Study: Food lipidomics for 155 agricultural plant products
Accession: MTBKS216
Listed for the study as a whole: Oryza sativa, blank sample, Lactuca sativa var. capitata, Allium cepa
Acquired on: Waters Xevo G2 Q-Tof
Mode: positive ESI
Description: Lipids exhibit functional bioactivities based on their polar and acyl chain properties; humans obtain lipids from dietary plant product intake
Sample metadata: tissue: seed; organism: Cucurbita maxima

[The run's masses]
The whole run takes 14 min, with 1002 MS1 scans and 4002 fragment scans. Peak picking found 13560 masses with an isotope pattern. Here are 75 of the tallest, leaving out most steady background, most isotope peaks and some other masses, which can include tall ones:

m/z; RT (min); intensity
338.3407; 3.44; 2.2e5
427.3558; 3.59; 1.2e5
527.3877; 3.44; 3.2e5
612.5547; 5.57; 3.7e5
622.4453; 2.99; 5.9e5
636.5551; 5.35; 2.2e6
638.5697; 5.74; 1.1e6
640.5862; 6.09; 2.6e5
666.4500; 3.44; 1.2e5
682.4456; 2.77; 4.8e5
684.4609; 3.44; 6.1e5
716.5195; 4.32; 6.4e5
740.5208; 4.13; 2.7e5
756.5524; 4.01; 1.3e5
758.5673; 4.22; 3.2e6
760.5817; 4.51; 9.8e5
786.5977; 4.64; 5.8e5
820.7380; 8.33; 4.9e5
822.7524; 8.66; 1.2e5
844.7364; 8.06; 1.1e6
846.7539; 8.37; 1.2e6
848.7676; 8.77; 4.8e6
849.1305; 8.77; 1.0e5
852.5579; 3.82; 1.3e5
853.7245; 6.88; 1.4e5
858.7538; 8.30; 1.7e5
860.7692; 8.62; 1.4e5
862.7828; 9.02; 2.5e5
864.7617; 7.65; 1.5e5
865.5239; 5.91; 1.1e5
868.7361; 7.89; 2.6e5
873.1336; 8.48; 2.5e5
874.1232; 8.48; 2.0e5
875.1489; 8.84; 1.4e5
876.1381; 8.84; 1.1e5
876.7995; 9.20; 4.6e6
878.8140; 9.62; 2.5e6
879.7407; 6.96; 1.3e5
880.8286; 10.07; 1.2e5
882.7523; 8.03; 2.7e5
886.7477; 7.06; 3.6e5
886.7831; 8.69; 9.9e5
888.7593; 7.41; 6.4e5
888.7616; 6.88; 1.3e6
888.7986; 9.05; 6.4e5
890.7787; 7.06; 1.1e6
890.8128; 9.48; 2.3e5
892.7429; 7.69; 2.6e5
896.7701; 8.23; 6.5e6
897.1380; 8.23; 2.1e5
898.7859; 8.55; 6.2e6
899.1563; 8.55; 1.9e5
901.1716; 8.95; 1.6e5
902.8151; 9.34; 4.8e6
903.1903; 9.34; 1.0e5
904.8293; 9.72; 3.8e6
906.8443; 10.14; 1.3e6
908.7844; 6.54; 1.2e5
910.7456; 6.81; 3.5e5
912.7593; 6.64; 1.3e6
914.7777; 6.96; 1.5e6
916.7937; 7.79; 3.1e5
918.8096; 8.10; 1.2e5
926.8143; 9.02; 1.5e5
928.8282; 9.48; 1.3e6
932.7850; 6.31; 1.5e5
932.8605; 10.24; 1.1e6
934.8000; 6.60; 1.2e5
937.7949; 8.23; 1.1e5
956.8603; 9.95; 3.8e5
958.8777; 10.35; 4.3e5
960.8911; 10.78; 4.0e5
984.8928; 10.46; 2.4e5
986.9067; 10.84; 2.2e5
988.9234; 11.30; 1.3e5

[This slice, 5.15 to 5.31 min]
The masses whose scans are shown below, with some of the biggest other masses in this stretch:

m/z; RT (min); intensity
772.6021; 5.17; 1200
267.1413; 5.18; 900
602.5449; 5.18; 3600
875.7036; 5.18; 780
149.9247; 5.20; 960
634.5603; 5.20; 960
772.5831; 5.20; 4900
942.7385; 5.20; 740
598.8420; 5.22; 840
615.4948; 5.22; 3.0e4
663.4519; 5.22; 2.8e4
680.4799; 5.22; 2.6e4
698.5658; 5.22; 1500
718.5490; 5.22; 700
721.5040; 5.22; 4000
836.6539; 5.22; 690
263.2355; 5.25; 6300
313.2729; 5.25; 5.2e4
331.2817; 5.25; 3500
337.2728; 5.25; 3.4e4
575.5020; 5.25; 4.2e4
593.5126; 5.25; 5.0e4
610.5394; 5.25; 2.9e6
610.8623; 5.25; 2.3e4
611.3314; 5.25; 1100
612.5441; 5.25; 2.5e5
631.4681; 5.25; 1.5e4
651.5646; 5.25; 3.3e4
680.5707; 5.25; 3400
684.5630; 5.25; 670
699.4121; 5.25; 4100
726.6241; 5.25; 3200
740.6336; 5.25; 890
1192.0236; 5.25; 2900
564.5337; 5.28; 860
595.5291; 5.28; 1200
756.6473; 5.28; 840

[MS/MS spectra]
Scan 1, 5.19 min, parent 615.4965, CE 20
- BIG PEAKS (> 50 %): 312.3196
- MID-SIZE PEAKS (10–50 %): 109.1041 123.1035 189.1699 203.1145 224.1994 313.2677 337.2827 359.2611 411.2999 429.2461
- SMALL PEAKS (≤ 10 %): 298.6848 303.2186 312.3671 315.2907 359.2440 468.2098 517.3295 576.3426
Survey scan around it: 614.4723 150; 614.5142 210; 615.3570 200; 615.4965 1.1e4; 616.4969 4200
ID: Composition C37H68NaO5+; not identified further. This ion alone may not settle the call.

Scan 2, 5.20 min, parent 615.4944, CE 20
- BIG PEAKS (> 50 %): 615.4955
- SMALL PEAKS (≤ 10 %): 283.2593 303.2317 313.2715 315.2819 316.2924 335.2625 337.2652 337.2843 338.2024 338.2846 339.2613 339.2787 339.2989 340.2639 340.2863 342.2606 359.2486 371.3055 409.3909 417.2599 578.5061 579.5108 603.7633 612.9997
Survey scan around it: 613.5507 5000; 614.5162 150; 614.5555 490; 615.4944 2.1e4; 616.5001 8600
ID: Composition C37H68NaO5+; not identified further. This ion alone may not settle the call.

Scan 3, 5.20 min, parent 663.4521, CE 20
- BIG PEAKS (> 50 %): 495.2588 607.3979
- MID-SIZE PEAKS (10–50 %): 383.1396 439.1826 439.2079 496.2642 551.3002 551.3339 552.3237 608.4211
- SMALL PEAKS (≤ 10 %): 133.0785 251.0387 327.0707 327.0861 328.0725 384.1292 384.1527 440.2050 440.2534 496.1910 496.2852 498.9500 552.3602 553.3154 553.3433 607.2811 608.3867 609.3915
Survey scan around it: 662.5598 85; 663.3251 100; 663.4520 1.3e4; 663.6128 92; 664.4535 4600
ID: Composition C42H64O4P+; not identified further. A better scan would help confirm this. Much of the strong signal is not assigned to this ion.

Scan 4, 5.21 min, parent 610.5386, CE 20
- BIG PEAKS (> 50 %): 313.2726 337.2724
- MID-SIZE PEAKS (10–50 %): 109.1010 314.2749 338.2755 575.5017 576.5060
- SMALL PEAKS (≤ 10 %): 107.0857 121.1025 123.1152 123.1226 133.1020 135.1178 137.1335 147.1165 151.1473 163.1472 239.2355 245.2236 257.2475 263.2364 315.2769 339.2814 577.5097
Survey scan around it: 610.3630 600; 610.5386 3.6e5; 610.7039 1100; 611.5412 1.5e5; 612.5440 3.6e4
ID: Appears at about the same time as scan 1, and together they fit one molecule, C37H68O5, as [M+Na]+ there and [M+NH4]+ here. Lipid: DG 16:0_18:2 (C37H68O5, [M+NH4]+).
Assigned peaks:
  109.1010 = C8H13+
  263.2364 = C18H31O+
  313.2726 = C19H37O3+
  337.2724 = C21H37O3+
  575.5017 = C37H67O4+ (H2O + NH3 lost)

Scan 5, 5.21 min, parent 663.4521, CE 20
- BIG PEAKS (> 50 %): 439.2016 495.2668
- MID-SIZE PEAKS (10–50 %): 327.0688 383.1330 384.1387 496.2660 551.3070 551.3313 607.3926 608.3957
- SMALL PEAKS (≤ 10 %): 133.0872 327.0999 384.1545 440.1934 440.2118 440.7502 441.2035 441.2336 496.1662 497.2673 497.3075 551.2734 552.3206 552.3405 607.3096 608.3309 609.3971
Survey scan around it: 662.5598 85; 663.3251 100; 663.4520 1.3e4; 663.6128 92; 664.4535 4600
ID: [M+H]+ of C42H63O4P, probably Tris(2,4-di-tert-butylphenyl)phosphate, CC(C)(C)c1ccc(OP(=O)(Oc2ccc(C(C)(C)C)cc2C(C)(C)C)Oc2ccc(C(C)(C)C)cc2C(C)(C)C)c(C(C)(C)C)c1. Estimated probability 0.82. Class: Organic phosphoric acids and derivatives.
Assigned peaks:
  439.2016 = C26H32O4P+
  495.2668 = C30H40O4P+ (C12H24 lost)
  551.3313 = C34H48O4P+ (C8H16 lost)
  607.3926 = C38H56O4P+ (C4H8 lost)
Structure candidates for C42H63O4P [M+H]+, most likely first:
  Tris(2,4-di-tert-butylphenyl)phosphate, CC(C)(C)c1ccc(OP(=O)(Oc2ccc(C(C)(C)C)cc2C(C)(C)C)Oc2ccc(C(C)(C)C)cc2C(C)(C)C)c(C(C)(C)C)c1, p=82%
  none of these, p=18%

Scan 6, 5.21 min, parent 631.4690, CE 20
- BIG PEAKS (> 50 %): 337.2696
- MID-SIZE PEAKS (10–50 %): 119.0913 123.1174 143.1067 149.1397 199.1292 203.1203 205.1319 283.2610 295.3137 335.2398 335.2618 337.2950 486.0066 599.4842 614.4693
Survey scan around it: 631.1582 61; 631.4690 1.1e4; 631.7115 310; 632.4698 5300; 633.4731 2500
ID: Elutes with scan 4, and the two masses fit one molecule, C37H68O5, as [M+NH4]+ there and [M+K]+ here. So this ion is probably C37H68KO5+.

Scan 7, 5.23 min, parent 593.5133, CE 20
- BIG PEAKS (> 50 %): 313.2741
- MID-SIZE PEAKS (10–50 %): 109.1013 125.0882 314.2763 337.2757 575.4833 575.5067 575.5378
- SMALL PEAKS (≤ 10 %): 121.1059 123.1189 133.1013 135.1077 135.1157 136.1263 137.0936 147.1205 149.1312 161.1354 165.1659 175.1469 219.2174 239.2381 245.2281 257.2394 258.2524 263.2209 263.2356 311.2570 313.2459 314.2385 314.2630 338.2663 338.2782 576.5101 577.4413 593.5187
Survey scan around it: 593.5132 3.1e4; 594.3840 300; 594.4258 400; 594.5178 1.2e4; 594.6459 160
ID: Appears at about the same time as scan 4, and the two masses fit one molecule, C37H68O5, as [M+NH4]+ there and [M+H]+ here. The ion is then C37H69O5+.
Assigned peaks:
  109.1013 = C8H13+
  239.2381 = C16H31O+
  245.2281 = C18H29+
  263.2209 = C14H31O4+
  263.2356 = C18H31O+
  311.2570 = C19H35O3+
  313.2741 = C19H37O3+
  337.2757 = C21H37O3+
  575.5067 = C37H67O4+ (H2O lost)
  593.5187 = precursor

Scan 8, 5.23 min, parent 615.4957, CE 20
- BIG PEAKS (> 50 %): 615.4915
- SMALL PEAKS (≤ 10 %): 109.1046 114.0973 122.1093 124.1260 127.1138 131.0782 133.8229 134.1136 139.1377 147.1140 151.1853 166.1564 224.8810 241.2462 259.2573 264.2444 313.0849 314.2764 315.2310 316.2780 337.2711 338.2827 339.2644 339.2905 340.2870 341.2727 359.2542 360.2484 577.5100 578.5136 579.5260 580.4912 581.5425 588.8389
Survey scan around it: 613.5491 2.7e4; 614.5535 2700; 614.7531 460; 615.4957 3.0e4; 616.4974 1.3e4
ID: Comes out with scan 4, and together they fit one molecule, C37H68O5, as [M+NH4]+ there and [M+Na]+ here. So this ion is probably C37H68NaO5+.

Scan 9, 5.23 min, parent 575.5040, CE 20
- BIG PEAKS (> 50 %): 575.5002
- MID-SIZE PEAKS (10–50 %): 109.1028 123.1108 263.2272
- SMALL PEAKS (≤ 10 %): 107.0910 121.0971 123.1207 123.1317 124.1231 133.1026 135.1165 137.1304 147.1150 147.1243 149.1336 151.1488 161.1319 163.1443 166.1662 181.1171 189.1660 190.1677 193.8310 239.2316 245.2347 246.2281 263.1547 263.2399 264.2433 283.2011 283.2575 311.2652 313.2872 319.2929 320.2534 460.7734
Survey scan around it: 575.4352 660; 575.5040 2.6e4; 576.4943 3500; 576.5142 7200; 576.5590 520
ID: Comes out with scan 4, which has this ion among its fragments, so it may be a piece formed before the scan. Going by this scan only: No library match. Formula: undetermined. Small ions: 151.1488 C11H19+, 149.1336 C11H17+, 147.1243 C5H15N4O+, 135.1165 C10H15+.

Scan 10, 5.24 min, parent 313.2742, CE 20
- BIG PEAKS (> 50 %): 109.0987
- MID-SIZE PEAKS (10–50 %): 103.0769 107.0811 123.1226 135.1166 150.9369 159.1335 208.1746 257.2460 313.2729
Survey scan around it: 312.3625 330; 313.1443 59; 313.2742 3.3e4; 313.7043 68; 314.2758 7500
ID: Comes out with scan 4, whose fragments include this mass, so it may be a piece formed before the scan. From this scan alone: Composition C19H37O3+; not identified further. Possibly formed in the source. Much of the strong signal is not assigned to this ion.

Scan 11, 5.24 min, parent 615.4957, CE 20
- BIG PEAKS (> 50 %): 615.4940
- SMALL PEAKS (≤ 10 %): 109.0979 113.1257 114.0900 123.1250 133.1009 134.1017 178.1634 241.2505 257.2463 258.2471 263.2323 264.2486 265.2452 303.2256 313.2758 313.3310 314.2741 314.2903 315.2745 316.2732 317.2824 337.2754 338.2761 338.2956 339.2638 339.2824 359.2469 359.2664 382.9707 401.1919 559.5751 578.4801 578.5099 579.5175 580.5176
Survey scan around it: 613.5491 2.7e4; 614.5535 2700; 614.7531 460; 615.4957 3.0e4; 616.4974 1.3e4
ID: Appears at about the same time as scan 4, and together they fit one molecule, C37H68O5, as [M+NH4]+ there and [M+Na]+ here. That would make the ion C37H68NaO5+.

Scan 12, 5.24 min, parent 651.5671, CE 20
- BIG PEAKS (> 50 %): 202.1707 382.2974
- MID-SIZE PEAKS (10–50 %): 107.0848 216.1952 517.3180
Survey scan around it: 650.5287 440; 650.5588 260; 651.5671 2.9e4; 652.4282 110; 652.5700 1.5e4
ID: Composition C39H75N2O5+; not identified further. This ion alone may not settle the call. Estimated probability 0.92.
Assigned peaks:
  107.0848 = C8H11+
  202.1707 = C15H22+•
  216.1952 = C12H26NO2+
  382.2974 = C22H40NO4+

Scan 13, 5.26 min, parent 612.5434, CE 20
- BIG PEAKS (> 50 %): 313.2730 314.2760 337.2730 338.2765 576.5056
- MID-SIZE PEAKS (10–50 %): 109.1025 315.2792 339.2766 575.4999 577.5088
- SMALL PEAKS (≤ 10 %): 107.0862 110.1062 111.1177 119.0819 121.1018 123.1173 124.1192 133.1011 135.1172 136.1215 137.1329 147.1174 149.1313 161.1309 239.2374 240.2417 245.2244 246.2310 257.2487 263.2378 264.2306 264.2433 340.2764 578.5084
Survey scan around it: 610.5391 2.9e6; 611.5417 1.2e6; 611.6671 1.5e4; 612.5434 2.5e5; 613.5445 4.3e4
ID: Composition C37H72NO5+; not identified further. The selected precursor is its M+2 isotope peak.

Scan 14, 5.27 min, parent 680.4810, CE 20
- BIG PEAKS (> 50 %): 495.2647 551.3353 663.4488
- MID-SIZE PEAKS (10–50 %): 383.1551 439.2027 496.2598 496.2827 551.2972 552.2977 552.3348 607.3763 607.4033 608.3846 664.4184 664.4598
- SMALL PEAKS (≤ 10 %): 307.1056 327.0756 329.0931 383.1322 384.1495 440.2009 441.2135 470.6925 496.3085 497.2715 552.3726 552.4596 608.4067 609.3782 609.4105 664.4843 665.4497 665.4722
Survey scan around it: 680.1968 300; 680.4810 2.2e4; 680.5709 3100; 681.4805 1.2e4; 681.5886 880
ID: Comes out with scan 5, and together they fit one molecule, C42H63O4P, as [M+H]+ there and [M+NH4]+ here. That would make the ion C42H67NO4P+.
Assigned peaks:
  439.2027 = C26H32O4P+
  440.2009 = C25H31NO4P+
  495.2647 = C30H40O4P+ (C12H27N lost)
  496.2598 = C29H39NO4P+ (C13H28 lost)
  552.3348 = C34H49O4P+•
  608.3846 = C37H55NO4P+ (C5H12 lost)
  663.4488 = C42H64O4P+ (NH3 lost)
  664.4598 = C42H65O4P+•

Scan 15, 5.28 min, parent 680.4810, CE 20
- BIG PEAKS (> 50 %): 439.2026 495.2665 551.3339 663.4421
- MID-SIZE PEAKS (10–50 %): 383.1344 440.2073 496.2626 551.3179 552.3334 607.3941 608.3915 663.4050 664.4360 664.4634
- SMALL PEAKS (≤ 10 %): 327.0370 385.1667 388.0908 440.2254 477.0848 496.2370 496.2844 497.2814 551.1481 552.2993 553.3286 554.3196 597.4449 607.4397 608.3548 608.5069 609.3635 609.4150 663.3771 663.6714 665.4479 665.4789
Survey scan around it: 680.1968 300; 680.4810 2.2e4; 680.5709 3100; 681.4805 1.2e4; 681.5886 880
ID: Appears at about the same time as scan 5, and together they fit one molecule, C42H63O4P, as [M+H]+ there and [M+NH4]+ here. [M+NH4]+ of C42H63O4P, probably Tris(2,4-di-tert-butylphenyl)phosphate, CC(C)(C)c1ccc(OP(=O)(Oc2ccc(C(C)(C)C)cc2C(C)(C)C)Oc2ccc(C(C)(C)C)cc2C(C)(C)C)c(C(C)(C)C)c1. Estimated probability 0.70.
Assigned peaks:
  439.2026 = C26H32O4P+
  495.2665 = C30H40O4P+ (C12H27N lost)
  496.2626 = C29H39NO4P+ (C13H28 lost)
  497.2814 = C30H42O4P+ (C12H25N lost)
  552.3334 = C34H49O4P+•
  607.3941 = C38H56O4P+ (C4H11N lost)
  664.4634 = C42H65O4P+•
Structure candidates for C42H63O4P [M+NH4]+, most likely first:
  Tris(2,4-di-tert-butylphenyl)phosphate, CC(C)(C)c1ccc(OP(=O)(Oc2ccc(C(C)(C)C)cc2C(C)(C)C)Oc2ccc(C(C)(C)C)cc2C(C)(C)C)c(C(C)(C)C)c1, p=70%
  none of these, p=30%

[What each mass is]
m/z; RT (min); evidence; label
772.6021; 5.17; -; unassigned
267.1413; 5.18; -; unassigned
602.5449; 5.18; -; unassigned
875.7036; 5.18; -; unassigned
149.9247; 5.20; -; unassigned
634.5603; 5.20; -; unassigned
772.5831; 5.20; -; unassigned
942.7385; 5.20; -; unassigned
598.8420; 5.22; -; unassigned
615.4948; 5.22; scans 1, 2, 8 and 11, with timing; probably [M+Na]+ of the molecule that gives 610.5394 (DG 16:0_18:2)
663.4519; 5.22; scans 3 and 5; likely Tris(2,4-di-tert-butylphenyl)phosphate, C42H63O4P [M+H]+, usually a lab contaminant
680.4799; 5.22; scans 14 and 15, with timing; probably [M+NH4]+ of the molecule that gives 663.4519 (likely Tris(2,4-di-tert-butylphenyl)phosphate), usually a lab contaminant
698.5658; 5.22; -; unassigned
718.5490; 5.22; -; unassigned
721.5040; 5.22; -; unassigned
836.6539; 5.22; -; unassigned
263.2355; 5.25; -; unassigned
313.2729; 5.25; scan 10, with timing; C19H37O3+, probably an in-source fragment of the molecule that gives 610.5394 (DG 16:0_18:2)
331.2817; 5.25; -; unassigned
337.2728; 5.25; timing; probably an in-source fragment of the molecule that gives 610.5394 (DG 16:0_18:2)
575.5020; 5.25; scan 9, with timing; probably an in-source fragment of the molecule that gives 610.5394 (DG 16:0_18:2)
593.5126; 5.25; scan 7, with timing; probably [M+H]+ of the molecule that gives 610.5394 (DG 16:0_18:2)
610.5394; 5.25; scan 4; DG 16:0_18:2, C37H68O5 [M+NH4]+
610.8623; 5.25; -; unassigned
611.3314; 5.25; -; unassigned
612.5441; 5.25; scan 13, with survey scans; probably an isotope peak of 610.5394
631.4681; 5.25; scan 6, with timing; probably [M+K]+ of the molecule that gives 610.5394 (DG 16:0_18:2)
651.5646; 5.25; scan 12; probably C39H75N2O5+
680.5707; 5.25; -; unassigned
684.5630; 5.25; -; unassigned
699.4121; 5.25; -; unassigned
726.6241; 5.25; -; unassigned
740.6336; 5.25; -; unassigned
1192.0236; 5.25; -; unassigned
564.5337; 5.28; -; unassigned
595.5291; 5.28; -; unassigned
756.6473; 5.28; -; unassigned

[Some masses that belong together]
- At 5.22 min, 2 masses probably come from one molecule, likely Tris(2,4-di-tert-butylphenyl)phosphate (C42H63O4P), usually a lab contaminant: 663.4519 [M+H]+ and 680.4799 [M+NH4]+.
- At 5.25 min, 7 masses probably come from one molecule, DG 16:0_18:2 (C37H68O5): 610.5394 [M+NH4]+, 593.5126 [M+H]+, 615.4948 [M+Na]+, 631.4681 [M+K]+, 313.2729 fragment, 337.2728 fragment and 575.5020 fragment.